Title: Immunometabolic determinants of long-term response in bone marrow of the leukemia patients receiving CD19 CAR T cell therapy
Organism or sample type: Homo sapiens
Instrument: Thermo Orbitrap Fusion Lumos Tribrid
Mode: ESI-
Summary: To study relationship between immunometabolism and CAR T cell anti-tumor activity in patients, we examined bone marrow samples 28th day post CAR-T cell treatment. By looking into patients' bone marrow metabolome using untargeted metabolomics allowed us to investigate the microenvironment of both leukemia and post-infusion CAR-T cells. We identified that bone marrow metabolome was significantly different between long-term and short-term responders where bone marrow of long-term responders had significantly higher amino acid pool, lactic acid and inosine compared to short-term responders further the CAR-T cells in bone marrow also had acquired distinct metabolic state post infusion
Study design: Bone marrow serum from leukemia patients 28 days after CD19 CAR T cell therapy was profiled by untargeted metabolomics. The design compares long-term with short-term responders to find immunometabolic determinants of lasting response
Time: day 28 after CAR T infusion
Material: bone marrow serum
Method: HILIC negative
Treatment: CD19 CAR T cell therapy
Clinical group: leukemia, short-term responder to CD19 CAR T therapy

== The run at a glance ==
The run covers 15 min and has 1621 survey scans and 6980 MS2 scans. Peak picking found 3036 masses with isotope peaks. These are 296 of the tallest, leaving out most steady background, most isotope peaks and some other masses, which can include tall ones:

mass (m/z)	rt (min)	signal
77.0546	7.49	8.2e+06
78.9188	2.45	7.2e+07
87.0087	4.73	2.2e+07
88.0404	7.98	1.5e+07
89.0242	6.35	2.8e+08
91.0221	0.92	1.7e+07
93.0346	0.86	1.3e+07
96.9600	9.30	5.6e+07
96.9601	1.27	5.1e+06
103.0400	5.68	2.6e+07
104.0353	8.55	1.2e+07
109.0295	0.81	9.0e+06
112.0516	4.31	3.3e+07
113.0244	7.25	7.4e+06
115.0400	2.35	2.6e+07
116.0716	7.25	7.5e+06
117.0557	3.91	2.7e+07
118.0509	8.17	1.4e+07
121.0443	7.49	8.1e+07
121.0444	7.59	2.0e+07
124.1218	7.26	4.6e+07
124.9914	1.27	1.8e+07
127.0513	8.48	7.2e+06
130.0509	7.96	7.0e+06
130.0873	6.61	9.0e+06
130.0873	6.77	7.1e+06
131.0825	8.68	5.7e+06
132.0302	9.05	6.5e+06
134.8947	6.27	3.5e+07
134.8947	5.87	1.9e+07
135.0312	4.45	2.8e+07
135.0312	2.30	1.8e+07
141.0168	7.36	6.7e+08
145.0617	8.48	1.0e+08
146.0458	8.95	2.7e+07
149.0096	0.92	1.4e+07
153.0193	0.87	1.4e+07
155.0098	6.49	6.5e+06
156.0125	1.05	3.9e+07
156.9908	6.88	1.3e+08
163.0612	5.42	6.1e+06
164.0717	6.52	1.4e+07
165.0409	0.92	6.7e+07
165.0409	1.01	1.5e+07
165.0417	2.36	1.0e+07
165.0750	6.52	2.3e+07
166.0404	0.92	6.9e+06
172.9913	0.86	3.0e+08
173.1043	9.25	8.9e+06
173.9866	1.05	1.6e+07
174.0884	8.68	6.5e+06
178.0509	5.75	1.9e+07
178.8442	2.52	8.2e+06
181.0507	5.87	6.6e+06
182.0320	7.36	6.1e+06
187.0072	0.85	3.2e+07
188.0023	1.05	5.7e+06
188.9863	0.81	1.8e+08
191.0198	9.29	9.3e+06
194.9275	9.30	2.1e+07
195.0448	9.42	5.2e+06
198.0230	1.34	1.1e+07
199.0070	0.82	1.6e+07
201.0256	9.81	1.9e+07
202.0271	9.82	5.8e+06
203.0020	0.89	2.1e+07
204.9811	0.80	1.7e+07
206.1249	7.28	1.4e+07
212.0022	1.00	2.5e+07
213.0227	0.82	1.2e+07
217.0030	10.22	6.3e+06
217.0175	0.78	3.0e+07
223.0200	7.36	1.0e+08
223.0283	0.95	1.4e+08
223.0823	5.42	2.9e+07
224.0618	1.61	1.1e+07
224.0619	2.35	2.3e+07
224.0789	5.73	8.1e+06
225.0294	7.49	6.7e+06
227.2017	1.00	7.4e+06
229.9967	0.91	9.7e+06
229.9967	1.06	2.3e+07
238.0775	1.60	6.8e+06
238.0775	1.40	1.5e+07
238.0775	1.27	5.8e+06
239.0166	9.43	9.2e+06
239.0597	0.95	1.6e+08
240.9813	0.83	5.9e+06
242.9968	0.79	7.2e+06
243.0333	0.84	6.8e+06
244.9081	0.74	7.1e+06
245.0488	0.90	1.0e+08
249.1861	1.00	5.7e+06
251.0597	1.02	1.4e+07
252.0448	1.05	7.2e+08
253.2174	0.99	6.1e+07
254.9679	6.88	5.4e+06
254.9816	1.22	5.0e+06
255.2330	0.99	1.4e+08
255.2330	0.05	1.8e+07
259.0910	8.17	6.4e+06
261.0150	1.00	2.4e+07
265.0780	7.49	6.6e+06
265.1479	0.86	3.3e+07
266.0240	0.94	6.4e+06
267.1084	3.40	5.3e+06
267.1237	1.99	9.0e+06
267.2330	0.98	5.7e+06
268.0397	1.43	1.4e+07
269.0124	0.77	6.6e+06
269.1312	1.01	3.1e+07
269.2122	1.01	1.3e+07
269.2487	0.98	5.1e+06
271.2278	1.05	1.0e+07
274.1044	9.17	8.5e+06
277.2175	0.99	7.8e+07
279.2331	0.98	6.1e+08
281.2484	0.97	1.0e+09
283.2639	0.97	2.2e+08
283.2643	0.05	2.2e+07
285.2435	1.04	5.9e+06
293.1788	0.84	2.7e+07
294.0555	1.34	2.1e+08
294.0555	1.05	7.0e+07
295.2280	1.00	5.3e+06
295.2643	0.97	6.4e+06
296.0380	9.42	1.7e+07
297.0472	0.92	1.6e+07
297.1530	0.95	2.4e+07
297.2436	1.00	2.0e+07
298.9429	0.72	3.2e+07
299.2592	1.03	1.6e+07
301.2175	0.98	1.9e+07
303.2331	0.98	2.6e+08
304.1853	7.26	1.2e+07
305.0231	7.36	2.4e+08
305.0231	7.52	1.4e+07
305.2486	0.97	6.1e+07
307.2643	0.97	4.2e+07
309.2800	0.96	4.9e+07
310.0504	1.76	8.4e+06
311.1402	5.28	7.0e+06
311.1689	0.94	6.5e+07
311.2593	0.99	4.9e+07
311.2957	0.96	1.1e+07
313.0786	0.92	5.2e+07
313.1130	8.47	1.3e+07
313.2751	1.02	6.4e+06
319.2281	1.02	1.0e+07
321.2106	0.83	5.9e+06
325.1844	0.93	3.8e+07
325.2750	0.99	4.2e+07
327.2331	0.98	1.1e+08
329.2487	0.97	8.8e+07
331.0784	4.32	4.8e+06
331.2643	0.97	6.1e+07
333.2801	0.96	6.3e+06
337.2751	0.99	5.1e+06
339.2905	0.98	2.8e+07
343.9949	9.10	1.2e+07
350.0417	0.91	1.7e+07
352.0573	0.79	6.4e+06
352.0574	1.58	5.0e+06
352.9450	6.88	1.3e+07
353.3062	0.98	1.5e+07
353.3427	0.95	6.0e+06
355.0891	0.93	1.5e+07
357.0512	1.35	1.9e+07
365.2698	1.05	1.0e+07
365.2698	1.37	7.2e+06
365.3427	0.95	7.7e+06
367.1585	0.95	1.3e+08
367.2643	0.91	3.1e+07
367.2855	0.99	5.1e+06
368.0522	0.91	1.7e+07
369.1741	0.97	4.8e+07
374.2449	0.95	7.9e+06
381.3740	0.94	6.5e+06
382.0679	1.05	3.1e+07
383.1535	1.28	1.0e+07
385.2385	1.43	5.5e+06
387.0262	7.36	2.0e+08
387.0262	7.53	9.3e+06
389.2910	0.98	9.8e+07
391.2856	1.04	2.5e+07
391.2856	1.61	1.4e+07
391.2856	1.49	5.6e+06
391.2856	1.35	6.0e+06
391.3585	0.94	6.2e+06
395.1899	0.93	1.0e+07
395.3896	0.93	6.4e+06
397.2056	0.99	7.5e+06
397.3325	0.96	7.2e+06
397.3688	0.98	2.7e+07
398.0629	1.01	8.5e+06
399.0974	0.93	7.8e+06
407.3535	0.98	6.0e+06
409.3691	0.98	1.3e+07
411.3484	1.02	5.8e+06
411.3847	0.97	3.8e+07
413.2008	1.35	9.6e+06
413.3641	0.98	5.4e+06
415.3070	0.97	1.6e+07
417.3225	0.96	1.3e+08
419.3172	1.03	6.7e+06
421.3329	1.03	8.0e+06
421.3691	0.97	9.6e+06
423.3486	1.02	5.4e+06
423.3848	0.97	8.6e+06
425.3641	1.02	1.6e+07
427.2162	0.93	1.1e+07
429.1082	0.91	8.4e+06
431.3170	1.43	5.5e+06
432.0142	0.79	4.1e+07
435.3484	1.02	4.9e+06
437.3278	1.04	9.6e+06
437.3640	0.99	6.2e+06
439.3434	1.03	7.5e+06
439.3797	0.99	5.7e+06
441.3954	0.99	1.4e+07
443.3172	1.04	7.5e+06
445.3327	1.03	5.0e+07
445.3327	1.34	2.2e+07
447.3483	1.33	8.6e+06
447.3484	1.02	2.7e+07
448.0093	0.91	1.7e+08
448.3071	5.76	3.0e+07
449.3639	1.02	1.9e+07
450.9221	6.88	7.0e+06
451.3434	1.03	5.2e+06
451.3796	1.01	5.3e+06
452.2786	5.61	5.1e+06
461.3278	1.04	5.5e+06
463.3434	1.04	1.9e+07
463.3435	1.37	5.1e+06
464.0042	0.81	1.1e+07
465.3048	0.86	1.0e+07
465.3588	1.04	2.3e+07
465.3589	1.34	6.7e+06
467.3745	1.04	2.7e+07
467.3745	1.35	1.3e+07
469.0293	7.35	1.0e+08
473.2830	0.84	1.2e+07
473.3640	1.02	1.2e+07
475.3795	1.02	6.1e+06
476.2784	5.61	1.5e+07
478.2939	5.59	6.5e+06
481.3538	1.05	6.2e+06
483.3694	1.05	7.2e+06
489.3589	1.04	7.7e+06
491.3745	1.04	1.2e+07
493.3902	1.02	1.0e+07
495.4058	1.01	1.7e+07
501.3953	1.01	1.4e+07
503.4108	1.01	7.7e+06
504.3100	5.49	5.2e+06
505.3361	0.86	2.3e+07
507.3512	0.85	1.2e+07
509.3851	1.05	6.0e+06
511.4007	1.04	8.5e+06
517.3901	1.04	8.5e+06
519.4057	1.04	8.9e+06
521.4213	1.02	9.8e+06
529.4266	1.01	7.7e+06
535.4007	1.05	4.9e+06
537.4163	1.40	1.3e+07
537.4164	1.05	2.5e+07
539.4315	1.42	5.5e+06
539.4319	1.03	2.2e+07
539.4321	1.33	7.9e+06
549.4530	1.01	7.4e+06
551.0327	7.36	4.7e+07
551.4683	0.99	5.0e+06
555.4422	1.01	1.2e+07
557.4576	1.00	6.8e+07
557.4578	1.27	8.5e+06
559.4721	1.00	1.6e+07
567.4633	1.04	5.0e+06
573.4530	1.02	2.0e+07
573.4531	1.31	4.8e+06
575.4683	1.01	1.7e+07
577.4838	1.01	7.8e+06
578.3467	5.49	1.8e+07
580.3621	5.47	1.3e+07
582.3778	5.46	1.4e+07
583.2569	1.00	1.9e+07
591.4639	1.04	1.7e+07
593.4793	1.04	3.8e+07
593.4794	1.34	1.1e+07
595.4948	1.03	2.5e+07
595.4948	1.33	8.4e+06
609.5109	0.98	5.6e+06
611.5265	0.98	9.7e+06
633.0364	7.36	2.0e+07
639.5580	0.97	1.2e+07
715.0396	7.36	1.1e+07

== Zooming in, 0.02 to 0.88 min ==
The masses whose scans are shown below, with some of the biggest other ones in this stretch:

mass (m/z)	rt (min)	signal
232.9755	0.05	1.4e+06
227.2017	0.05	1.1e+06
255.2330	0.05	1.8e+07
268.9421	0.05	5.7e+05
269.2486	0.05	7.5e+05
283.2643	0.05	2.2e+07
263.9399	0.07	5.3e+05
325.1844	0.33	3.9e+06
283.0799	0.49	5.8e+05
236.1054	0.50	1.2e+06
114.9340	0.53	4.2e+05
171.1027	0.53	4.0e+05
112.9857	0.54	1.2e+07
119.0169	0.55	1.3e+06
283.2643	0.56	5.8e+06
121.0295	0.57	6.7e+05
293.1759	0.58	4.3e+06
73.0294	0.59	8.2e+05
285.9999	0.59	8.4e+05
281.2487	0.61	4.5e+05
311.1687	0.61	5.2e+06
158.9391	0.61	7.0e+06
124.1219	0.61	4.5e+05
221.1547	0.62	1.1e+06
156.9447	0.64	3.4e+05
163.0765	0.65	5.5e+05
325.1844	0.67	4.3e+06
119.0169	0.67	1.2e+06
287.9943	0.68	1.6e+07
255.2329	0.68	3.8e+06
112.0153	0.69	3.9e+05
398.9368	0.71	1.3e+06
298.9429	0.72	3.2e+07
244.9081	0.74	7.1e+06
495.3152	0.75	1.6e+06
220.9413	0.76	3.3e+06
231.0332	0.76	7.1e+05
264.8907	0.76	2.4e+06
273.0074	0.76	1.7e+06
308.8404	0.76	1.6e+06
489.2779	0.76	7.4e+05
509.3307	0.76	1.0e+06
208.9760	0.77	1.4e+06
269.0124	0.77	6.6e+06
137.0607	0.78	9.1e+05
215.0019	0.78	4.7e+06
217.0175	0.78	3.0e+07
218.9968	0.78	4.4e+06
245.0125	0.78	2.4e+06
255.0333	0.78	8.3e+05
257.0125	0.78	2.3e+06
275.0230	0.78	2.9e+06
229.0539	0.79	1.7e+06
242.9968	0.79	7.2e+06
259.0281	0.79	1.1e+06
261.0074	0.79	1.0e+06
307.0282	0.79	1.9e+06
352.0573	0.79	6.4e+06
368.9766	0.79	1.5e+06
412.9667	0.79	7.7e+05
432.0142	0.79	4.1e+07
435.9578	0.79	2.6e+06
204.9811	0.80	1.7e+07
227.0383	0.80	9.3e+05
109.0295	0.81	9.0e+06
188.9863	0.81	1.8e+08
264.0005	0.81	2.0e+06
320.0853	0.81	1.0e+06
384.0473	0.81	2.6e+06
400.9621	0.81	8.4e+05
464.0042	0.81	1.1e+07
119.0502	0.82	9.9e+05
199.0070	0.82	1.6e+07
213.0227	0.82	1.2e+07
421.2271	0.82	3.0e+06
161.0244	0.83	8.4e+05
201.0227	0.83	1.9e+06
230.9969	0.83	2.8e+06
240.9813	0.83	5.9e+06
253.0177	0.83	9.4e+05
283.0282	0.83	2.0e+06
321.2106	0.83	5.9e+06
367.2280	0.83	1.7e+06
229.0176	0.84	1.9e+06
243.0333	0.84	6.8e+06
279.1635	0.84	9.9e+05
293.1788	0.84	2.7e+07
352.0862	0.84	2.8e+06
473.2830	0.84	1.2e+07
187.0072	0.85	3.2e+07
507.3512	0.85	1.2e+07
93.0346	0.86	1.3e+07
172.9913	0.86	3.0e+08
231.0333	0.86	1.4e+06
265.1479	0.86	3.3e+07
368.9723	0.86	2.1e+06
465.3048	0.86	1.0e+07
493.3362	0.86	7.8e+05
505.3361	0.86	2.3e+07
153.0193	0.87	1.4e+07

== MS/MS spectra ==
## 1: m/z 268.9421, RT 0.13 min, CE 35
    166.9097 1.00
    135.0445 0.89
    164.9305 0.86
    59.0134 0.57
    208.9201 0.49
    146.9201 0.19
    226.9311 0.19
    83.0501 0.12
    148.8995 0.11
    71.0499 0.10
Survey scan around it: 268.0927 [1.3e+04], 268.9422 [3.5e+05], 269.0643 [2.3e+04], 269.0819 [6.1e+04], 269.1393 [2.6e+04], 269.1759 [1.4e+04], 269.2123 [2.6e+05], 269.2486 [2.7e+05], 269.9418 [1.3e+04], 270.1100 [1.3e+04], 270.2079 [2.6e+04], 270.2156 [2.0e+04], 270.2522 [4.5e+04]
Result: Reads as inorganic or metal-containing ion. The spectrum may be mixed.

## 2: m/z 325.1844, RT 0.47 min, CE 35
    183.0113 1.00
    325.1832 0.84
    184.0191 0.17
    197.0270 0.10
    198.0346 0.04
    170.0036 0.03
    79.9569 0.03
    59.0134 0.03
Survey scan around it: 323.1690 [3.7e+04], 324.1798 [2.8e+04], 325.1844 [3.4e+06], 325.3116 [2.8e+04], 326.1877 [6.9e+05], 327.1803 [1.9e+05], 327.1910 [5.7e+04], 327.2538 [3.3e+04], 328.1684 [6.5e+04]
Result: Tentatively 4-dodecan-6-ylbenzenesulfonic acid, CCCCCCC(CCCCC)c1ccc(S(=O)(=O)O)cc1 or a related isomer (C18H30O3S, [M-H]-). Class: Benzene and substituted derivatives.
Peaks: 325.1832 = C18H29O3S- (precursor); 197.0270 = C9H9O3S-; 184.0191 = C8H8O3S-•; 183.0113 = C8H7O3S-

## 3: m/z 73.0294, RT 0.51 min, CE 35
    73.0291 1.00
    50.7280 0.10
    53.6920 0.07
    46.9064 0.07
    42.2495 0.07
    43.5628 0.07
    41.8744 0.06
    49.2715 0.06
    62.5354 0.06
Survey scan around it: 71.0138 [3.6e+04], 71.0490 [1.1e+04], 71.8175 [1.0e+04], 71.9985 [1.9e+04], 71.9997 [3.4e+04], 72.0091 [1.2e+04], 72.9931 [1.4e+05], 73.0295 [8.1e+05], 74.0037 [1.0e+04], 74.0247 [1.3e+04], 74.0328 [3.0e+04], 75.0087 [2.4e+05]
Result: Ion formula probably C3H5O2-. A better scan would help confirm this.

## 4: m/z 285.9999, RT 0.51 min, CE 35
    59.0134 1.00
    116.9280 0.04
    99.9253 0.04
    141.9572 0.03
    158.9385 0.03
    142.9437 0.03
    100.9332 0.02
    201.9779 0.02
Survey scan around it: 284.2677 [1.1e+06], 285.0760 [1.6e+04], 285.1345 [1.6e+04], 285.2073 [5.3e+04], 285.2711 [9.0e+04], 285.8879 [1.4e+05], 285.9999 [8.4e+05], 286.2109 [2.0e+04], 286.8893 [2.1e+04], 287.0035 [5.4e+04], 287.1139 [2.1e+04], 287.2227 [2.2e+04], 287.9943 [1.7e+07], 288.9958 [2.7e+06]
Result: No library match. Tentative formulas, best first: C5H10N3O7P2- 0.14. By mass alone: 59.0134 C2H3O2-.

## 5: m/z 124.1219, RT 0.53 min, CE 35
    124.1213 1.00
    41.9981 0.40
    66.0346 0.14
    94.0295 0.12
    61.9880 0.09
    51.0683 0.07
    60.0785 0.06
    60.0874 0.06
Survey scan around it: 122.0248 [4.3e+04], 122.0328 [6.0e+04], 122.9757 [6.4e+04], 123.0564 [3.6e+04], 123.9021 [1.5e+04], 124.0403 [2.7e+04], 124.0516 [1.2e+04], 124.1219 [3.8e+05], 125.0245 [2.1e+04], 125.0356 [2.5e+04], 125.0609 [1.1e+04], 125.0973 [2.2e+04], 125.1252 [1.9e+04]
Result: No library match. No formula scored well.

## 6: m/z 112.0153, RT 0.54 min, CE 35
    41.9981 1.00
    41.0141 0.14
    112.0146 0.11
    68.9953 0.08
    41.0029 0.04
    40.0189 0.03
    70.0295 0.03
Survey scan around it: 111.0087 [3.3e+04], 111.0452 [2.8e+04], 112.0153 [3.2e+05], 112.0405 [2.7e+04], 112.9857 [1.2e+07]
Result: Tentatively 2H-1,2,4-triazine-3,5-dione, O=c1cn[nH]c(=O)[nH]1 (C3H3N3O2, [M-H]-). Class: Diazines.
Peaks: 112.0146 = C3H2N3O2- (precursor); 41.9981 = CNO- (C2H2N2O lost); 41.0029 = C2HO- (CHN3O lost)
Possible structures for C3H3N3O2 [M-H]- (probability): 69% 2H-1,2,4-triazine-3,5-dione, O=c1cn[nH]c(=O)[nH]1; 5% 2-amino-1H-imidazole-4,5-dione, NC1=NC(=O)C(=O)N1; 26% something else

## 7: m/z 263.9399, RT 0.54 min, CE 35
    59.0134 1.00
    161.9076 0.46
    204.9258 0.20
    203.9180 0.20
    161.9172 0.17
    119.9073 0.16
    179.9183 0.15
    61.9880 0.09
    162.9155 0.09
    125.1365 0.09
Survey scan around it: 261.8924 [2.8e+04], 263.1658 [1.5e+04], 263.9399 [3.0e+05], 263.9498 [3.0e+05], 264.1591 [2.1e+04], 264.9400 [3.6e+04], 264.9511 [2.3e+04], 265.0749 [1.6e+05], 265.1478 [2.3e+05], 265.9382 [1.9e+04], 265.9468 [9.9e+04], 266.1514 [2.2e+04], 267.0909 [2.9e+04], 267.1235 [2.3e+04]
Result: Reads as inorganic or metal-containing ion. The spectrum may be mixed.

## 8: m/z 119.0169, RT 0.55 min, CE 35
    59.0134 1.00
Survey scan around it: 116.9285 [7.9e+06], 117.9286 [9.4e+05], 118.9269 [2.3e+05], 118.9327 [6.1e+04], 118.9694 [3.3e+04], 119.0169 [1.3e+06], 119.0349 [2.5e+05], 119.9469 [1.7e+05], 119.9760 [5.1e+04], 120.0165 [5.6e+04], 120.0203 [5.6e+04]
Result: Ion formula probably C4H7O2S-. This ion alone may not settle the call.
Peaks: 59.0134 = C2H3O2- (C2H4S lost)

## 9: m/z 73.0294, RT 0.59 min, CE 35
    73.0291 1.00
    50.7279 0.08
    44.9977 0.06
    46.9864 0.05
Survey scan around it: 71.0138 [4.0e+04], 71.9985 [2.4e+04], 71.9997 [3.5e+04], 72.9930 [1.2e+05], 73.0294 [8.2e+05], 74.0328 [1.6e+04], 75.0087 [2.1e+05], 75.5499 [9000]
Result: The ion is C3H5O2-. A better scan would help confirm this.

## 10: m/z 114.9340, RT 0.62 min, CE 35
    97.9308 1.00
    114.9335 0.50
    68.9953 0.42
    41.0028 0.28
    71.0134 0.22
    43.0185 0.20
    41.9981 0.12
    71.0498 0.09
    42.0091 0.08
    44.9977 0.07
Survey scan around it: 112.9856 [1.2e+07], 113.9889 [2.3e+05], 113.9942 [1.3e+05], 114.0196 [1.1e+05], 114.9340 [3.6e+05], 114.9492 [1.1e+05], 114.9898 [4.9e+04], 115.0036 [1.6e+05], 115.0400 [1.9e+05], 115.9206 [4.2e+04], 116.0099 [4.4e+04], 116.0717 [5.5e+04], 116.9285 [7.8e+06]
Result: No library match. No formula scored well. The spectrum may be mixed.

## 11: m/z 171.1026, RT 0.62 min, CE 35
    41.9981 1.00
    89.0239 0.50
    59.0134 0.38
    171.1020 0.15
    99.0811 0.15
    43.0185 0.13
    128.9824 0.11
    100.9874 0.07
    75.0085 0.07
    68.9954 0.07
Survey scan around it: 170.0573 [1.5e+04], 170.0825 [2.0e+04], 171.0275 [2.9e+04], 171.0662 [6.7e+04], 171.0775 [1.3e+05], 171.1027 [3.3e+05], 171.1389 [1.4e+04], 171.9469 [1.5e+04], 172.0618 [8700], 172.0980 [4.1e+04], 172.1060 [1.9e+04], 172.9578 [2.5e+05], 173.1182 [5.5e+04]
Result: The ion is C9H15O3-.
Peaks: 171.1020 = C9H15O3- (precursor); 99.0811 = C6H11O- (C3H4O2 lost); 89.0239 = C3H5O3- (C6H10 lost); 75.0085 = C2H3O3- (C7H12 lost); 59.0134 = C2H3O2-; 43.0185 = C2H3O-

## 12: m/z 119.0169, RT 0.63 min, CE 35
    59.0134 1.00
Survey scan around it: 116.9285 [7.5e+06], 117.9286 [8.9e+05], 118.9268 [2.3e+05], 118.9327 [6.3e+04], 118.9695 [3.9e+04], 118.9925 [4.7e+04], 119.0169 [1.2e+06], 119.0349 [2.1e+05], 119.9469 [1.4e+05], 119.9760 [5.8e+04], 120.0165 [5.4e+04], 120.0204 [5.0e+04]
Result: Ion formula probably C4H7O2S-. This ion alone may not settle the call.
Peaks: 59.0134 = C2H3O2- (C2H4S lost)

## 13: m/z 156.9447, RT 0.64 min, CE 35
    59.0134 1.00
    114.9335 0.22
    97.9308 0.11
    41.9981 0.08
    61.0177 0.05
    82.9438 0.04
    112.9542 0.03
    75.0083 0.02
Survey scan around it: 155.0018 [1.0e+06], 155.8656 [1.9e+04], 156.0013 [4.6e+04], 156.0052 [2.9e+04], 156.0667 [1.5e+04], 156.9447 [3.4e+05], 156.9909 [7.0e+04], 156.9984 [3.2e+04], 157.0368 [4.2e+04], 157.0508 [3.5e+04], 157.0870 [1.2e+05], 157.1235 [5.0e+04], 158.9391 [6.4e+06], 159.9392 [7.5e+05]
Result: Probably not a sample metabolite as such: nickel adduct ion, NiC5H2NNa-. The spectrum may be mixed.

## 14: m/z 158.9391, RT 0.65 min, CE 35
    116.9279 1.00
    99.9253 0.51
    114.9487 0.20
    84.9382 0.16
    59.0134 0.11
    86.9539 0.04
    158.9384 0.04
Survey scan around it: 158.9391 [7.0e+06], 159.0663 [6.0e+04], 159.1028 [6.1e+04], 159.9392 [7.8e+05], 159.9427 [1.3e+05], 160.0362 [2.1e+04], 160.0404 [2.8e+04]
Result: Reads as inorganic or metal-containing ion.

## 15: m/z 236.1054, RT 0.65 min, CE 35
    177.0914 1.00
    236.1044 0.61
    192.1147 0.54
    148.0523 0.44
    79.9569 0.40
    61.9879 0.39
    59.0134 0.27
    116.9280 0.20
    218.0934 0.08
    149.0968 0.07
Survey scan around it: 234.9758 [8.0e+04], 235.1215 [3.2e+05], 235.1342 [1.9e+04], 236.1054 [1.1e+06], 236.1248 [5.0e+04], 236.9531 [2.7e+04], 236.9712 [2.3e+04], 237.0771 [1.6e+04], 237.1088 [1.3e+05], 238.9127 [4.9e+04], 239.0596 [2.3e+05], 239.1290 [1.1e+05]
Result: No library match. Tentative formulas, best first: C9H19NO4P- 0.20. Precursor loses CO2 to 192.1147. By mass alone: 59.0134 C2H3O2-.

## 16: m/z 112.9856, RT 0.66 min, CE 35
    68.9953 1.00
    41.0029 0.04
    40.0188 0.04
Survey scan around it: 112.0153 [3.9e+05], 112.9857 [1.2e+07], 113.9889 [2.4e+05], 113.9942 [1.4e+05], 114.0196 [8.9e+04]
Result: Tentatively Trifluoroacetic acid, O=C(O)C(F)(F)F or a related isomer (C2HF3O2, [M-H]-). Class: Carboxylic acids and derivatives.
Peaks: 68.9953 = CF3- (CO2 lost)
Possible structures for C2HF3O2 [M-H]- (probability): 49% Trifluoroacetic acid, O=C(O)C(F)(F)F; 51% something else

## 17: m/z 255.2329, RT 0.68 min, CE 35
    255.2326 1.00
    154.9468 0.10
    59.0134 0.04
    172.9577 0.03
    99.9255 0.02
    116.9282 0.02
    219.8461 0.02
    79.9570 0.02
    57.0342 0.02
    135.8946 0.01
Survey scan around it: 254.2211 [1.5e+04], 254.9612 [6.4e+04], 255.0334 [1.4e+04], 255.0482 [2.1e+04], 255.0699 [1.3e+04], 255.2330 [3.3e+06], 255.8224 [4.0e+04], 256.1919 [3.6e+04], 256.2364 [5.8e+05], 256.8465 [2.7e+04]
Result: Ion formula probably C16H31O2-.

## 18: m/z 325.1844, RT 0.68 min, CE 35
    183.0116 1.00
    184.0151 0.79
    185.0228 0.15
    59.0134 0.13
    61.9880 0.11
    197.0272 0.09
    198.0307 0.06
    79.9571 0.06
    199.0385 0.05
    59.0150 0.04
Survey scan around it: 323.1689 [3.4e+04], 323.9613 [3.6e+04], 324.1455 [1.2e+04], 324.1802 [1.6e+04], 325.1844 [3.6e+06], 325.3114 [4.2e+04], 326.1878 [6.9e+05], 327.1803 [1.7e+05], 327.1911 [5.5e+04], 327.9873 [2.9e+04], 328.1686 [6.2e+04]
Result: The ion is C18H29O3S-. Class: Benzene and substituted derivatives. A better scan would help confirm this.
Peaks: 197.0272 = C9H9O3S-; 183.0116 = C8H7O3S-; 59.0134 = C2H3O2-

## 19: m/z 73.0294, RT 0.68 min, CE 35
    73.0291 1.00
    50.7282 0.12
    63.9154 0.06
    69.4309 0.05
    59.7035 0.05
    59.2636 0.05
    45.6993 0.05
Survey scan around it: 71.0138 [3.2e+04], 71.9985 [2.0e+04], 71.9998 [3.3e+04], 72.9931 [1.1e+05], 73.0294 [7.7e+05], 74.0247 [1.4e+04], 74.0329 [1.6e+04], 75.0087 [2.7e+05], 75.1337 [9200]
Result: The ion is C3H5O2-. A better scan would help confirm this.

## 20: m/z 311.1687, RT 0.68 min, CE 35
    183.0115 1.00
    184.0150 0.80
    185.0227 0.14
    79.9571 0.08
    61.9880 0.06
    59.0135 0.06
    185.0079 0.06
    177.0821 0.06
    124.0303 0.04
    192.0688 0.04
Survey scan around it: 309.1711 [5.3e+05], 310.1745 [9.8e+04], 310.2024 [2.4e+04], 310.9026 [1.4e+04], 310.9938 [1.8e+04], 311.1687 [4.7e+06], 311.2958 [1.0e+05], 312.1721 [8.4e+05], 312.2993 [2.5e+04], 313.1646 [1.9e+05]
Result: C17H27O3S-; most likely C17H28O3S as [M-H]-. No structure assigned. Class: Benzene and substituted derivatives. A better scan would help confirm this.
Peaks: 183.0115 = C8H7O3S-; 59.0135 = C2H3O2-
Possible structures for C17H28O3S [M-H]- (probability): 7% 4-undecan-3-ylbenzenesulfonic acid, CCCCCCCCC(CC)c1ccc(S(=O)(=O)O)cc1; 5% 4-undecylbenzenesulfonic acid, CCCCCCCCCCCc1ccc(S(=O)(=O)O)cc1; 3% C11-LAS, CCCCCCC(CCCC)c1ccc(S(=O)(=O)O)cc1; 3% 4-undecan-2-ylbenzenesulfonic acid, CCCCCCCCCC(C)c1ccc(S(=O)(=O)O)cc1; 82% something else

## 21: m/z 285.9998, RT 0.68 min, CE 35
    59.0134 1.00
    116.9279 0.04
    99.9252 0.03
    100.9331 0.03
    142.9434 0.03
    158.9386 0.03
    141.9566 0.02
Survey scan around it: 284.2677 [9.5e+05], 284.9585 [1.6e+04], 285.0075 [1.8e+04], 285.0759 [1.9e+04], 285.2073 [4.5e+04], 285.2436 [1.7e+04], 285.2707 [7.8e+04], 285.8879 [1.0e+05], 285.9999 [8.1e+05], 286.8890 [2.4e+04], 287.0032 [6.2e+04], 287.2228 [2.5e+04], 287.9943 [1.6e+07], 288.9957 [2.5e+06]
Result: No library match. Tentative formulas, best first: C5H10N3O7P2- 0.16. By mass alone: 59.0134 C2H3O2-.

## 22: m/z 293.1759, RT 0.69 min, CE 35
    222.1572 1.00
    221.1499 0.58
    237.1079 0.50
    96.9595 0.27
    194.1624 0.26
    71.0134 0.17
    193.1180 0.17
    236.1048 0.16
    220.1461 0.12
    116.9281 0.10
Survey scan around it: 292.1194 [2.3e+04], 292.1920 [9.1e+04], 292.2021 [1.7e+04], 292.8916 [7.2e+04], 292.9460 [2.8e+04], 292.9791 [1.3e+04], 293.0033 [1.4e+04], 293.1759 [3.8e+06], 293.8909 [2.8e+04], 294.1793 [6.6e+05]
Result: Ion formula probably C17H25O4-. Much of the strong signal is not assigned to this ion.

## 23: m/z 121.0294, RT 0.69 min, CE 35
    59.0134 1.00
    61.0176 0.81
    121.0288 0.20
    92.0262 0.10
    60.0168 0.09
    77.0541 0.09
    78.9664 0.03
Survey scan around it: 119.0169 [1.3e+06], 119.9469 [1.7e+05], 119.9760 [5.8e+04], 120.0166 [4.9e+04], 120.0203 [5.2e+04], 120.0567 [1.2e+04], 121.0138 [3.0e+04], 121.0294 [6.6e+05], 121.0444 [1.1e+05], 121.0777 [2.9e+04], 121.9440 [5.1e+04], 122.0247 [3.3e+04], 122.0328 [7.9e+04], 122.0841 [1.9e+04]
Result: C7H5O2-; most likely C7H6O2 as [M-H]-. No structure assigned.

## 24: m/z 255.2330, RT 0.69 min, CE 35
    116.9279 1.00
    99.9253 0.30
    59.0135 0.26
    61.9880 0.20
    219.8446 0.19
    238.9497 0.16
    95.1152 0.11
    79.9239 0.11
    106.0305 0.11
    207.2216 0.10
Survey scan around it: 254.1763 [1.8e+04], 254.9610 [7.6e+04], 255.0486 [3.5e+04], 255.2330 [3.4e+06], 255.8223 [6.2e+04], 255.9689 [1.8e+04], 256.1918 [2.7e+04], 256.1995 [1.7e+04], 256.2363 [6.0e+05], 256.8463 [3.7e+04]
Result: Ion formula probably C16H31O2-. Much of the strong signal is not assigned to this ion.

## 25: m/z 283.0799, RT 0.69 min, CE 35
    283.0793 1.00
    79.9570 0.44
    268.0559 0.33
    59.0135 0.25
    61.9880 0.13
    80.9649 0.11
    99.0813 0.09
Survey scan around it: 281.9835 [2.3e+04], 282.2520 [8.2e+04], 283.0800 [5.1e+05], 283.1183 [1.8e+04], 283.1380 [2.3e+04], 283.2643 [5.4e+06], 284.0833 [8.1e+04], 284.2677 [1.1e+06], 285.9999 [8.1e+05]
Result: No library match. No formula scored well. By mass alone: 99.0813 C6H11O-, 59.0135 C2H3O2-. The spectrum may be mixed.

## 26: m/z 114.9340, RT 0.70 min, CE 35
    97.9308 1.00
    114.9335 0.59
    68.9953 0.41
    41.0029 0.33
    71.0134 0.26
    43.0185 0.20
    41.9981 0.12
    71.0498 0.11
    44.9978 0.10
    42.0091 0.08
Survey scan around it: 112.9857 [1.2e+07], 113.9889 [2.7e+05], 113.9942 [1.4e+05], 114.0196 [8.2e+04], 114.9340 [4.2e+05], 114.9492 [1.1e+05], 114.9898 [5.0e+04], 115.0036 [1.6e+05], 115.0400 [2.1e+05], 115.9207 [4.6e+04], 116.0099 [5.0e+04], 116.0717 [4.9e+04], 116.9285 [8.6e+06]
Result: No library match. No formula scored well. The spectrum may be mixed.

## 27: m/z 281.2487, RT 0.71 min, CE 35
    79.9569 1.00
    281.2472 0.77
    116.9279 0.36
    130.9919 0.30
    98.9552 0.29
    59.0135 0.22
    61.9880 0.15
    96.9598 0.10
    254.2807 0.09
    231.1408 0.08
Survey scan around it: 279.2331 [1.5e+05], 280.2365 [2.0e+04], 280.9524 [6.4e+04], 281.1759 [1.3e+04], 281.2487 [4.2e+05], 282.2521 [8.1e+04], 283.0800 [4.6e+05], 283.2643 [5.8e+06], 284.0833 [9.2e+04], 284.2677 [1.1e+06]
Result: Ion formula probably C18H33O2-. A better scan would help confirm this. Much of the strong signal is not assigned to this ion.

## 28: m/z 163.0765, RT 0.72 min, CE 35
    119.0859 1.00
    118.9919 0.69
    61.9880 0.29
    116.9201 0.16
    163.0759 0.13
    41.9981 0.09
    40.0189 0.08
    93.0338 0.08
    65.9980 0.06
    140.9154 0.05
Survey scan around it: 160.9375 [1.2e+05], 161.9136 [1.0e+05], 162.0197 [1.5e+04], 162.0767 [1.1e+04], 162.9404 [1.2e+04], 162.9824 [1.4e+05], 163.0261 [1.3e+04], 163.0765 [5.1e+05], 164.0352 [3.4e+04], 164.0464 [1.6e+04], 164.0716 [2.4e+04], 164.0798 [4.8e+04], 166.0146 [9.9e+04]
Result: The ion is C10H11O2-. Much of the strong signal is not assigned to this ion.

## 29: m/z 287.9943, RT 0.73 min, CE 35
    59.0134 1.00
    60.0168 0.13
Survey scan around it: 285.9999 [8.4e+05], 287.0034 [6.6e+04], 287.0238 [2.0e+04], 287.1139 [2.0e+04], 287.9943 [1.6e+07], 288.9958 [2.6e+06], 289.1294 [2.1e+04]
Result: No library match. Tentative formulas, best first: C8H8N3O5P2- 0.23. By mass alone: 59.0134 C2H3O2-.

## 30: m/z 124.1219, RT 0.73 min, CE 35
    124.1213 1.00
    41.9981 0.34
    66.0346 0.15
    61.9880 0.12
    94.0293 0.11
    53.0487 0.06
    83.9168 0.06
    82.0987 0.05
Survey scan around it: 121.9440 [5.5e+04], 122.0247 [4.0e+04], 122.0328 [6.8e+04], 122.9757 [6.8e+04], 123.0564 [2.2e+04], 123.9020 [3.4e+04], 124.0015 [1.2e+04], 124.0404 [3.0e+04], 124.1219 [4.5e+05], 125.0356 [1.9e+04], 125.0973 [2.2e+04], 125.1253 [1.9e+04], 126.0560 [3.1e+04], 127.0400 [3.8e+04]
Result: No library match. No formula scored well.

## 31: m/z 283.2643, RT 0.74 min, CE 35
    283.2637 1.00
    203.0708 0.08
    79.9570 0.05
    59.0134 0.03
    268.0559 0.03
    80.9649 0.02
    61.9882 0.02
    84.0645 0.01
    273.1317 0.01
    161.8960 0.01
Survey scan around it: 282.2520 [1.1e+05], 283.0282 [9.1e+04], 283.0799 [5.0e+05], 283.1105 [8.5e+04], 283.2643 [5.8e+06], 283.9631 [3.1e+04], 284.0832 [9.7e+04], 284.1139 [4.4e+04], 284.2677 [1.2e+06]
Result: Ion formula probably C18H35O2-.

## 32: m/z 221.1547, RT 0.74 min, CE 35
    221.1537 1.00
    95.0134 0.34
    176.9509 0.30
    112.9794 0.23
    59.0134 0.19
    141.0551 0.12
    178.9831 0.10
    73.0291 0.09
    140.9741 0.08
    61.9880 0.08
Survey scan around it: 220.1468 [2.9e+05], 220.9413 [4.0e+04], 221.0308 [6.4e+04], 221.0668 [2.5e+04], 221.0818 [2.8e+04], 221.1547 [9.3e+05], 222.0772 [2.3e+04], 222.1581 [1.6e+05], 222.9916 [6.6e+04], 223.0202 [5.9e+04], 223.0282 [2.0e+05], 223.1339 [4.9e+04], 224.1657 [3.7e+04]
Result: The ion is C14H21O2-.

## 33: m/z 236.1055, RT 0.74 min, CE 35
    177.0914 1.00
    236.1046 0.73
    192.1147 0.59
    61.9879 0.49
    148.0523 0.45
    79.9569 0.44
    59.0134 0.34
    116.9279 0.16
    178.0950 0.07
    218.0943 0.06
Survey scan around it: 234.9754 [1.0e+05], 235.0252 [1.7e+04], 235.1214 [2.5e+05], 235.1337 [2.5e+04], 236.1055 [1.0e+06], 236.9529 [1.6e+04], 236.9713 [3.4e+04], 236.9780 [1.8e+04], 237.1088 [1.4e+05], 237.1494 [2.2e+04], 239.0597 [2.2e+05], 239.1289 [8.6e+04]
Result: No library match. Tentative formulas, best first: C9H19NO4P- 0.16. Precursor loses CO2 to 192.1147. By mass alone: 59.0134 C2H3O2-.

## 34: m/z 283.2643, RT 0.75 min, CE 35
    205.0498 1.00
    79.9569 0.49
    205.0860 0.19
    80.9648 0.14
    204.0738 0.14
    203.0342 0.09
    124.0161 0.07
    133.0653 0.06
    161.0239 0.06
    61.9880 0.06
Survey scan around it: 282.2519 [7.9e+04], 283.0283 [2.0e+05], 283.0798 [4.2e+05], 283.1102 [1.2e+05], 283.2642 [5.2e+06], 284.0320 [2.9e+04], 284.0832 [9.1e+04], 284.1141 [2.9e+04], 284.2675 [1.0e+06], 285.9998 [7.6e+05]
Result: The ion is C18H35O2-. A better scan would help confirm this. Much of the strong signal is not assigned to this ion.

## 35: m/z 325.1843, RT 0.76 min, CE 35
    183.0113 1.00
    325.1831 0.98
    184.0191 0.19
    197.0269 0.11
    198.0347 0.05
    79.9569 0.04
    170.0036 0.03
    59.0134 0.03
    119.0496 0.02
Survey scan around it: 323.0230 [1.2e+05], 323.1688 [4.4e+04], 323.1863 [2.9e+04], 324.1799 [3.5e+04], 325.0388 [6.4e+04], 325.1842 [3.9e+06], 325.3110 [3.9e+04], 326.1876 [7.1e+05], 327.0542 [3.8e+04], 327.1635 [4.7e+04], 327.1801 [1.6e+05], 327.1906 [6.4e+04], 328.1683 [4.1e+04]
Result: Tentatively 4-dodecan-6-ylbenzenesulfonic acid, CCCCCCC(CCCCC)c1ccc(S(=O)(=O)O)cc1 or a related isomer (C18H30O3S, [M-H]-). Class: Benzene and substituted derivatives.
Peaks: 325.1831 = C18H29O3S- (precursor); 197.0269 = C9H9O3S-; 184.0191 = C8H8O3S-•; 183.0113 = C8H7O3S-

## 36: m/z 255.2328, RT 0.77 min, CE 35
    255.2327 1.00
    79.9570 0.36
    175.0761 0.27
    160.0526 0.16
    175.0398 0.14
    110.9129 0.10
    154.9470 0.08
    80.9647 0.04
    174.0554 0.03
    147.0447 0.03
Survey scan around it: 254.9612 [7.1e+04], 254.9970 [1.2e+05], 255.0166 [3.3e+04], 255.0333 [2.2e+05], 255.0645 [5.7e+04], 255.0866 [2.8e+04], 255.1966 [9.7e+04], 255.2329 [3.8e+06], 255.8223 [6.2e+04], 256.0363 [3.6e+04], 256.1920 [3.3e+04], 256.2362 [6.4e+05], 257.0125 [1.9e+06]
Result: Ion formula probably C16H31O2-. A better scan would help confirm this.

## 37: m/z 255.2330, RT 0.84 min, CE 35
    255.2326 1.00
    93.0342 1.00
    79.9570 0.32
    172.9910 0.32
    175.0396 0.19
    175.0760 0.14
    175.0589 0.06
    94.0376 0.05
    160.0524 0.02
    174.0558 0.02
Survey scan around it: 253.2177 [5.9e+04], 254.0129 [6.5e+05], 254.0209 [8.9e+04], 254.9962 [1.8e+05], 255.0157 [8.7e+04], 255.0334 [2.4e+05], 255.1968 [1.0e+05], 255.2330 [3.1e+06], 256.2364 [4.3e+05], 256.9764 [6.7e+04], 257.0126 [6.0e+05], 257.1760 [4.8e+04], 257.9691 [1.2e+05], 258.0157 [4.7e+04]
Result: Ion formula probably C16H31O2-.

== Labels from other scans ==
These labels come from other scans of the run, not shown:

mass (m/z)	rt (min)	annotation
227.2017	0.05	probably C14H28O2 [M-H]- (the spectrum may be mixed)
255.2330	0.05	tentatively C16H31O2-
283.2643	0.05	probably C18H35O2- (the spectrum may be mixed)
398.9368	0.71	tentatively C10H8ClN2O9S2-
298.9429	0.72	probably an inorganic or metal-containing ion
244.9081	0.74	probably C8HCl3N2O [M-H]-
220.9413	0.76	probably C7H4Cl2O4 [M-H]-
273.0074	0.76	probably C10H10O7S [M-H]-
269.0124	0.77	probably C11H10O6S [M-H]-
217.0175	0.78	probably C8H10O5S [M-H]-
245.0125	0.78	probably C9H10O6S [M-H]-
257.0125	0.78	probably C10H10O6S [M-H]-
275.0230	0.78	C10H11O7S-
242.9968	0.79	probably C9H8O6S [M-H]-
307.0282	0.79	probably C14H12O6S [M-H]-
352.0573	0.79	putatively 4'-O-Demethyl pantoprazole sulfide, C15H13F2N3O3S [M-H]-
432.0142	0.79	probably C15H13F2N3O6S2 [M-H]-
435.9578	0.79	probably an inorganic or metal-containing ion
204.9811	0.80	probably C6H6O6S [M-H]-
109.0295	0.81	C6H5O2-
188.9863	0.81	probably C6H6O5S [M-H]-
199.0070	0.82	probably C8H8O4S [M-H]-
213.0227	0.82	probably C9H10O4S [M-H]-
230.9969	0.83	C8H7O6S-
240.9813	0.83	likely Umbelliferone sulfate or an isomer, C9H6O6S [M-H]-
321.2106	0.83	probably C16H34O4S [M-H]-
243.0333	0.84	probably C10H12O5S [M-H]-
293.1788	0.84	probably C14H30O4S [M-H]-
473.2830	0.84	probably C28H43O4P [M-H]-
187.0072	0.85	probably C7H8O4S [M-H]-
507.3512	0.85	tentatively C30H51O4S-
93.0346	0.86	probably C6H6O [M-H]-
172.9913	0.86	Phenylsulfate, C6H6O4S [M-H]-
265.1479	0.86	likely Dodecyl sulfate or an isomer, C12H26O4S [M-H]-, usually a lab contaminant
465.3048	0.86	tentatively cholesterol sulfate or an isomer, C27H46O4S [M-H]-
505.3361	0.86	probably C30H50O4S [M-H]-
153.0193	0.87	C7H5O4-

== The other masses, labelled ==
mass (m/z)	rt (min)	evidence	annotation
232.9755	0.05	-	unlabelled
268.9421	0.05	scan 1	probably an inorganic or metal-containing ion
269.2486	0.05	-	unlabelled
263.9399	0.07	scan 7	probably an inorganic or metal-containing ion
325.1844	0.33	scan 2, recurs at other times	tentatively 4-dodecan-6-ylbenzenesulfonic acid or an isomer, C18H30O3S [M-H]-, usually a lab contaminant (perhaps background, or a peak's tail)
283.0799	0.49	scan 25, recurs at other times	unlabelled (perhaps background, or a peak's tail)
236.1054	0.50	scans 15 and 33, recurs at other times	unlabelled (perhaps background, or a peak's tail)
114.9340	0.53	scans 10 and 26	unlabelled
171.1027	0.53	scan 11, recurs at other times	C9H15O3- (perhaps background, or a peak's tail)
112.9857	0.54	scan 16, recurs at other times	tentatively Trifluoroacetic acid or an isomer, C2HF3O2 [M-H]-, usually a lab contaminant (perhaps background, or a peak's tail)
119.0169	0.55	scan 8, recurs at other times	tentatively C4H7O2S- (perhaps background, or a peak's tail)
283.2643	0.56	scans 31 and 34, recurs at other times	tentatively C18H35O2- (perhaps background, or a peak's tail)
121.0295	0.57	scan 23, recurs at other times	probably C7H6O2 [M-H]- (perhaps background, or a peak's tail)
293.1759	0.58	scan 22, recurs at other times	tentatively C17H25O4- (the spectrum may be mixed) (perhaps background, or a peak's tail)
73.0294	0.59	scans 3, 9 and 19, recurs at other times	tentatively C3H5O2- (perhaps background, or a peak's tail)
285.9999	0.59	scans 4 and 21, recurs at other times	unlabelled (perhaps background, or a peak's tail)
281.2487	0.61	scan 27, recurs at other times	tentatively C18H33O2- (the spectrum may be mixed) (perhaps background, or a peak's tail)
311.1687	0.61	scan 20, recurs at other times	probably C17H28O3S [M-H]- (perhaps background, or a peak's tail)
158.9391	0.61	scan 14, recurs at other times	probably an inorganic or metal-containing ion (perhaps background, or a peak's tail)
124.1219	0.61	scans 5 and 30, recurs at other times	unlabelled (perhaps background, or a peak's tail)
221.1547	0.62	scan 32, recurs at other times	probably C14H21O2- (perhaps background, or a peak's tail)
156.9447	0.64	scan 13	probably a nickel adduct ion
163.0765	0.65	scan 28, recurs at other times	probably C10H11O2- (the spectrum may be mixed) (perhaps background, or a peak's tail)
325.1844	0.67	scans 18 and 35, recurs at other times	tentatively 4-dodecan-6-ylbenzenesulfonic acid or an isomer, C18H30O3S [M-H]-, usually a lab contaminant (perhaps background, or a peak's tail)
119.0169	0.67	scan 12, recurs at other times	tentatively C4H7O2S- (perhaps background, or a peak's tail)
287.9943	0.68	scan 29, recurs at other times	unlabelled (perhaps background, or a peak's tail)
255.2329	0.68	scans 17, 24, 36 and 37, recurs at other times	tentatively C16H31O2- (perhaps background, or a peak's tail)
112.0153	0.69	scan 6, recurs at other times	tentatively 2H-1,2,4-triazine-3,5-dione, C3H3N3O2 [M-H]- (perhaps background, or a peak's tail)
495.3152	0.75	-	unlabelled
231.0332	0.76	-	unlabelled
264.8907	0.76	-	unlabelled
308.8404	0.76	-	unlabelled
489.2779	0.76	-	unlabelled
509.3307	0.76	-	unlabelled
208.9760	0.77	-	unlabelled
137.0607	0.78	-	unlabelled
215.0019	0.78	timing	probably [M-H]- of the molecule that gives 275.0230 (C8H8O5S)
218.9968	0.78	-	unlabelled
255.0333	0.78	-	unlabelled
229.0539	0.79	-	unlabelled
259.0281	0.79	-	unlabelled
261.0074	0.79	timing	probably [M+HCOO]- of the molecule that gives 275.0230 (C8H8O5S)
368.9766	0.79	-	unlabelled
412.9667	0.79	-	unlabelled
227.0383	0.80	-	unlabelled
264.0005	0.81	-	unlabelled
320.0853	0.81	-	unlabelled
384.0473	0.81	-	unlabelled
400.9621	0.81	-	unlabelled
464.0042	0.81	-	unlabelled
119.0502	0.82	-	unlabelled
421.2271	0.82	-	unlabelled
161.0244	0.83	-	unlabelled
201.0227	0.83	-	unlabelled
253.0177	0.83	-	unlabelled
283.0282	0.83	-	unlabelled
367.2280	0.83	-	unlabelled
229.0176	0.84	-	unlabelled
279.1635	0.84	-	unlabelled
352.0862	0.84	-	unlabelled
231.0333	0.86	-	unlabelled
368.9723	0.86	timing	probably [2M+Na-2H]- of the molecule that gives 172.9913 (Phenylsulfate)
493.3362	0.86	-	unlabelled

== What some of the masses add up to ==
- At 0.78 min, 3 masses probably come from one molecule, C8H8O5S: 275.0230 [M+CH3COO]-, 215.0019 [M-H]- and 261.0074 [M+HCOO]-.
- At 0.86 min, 2 masses probably come from one molecule, Phenylsulfate (C6H6O4S): 172.9913 [M-H]- and 368.9723 [2M+Na-2H]-.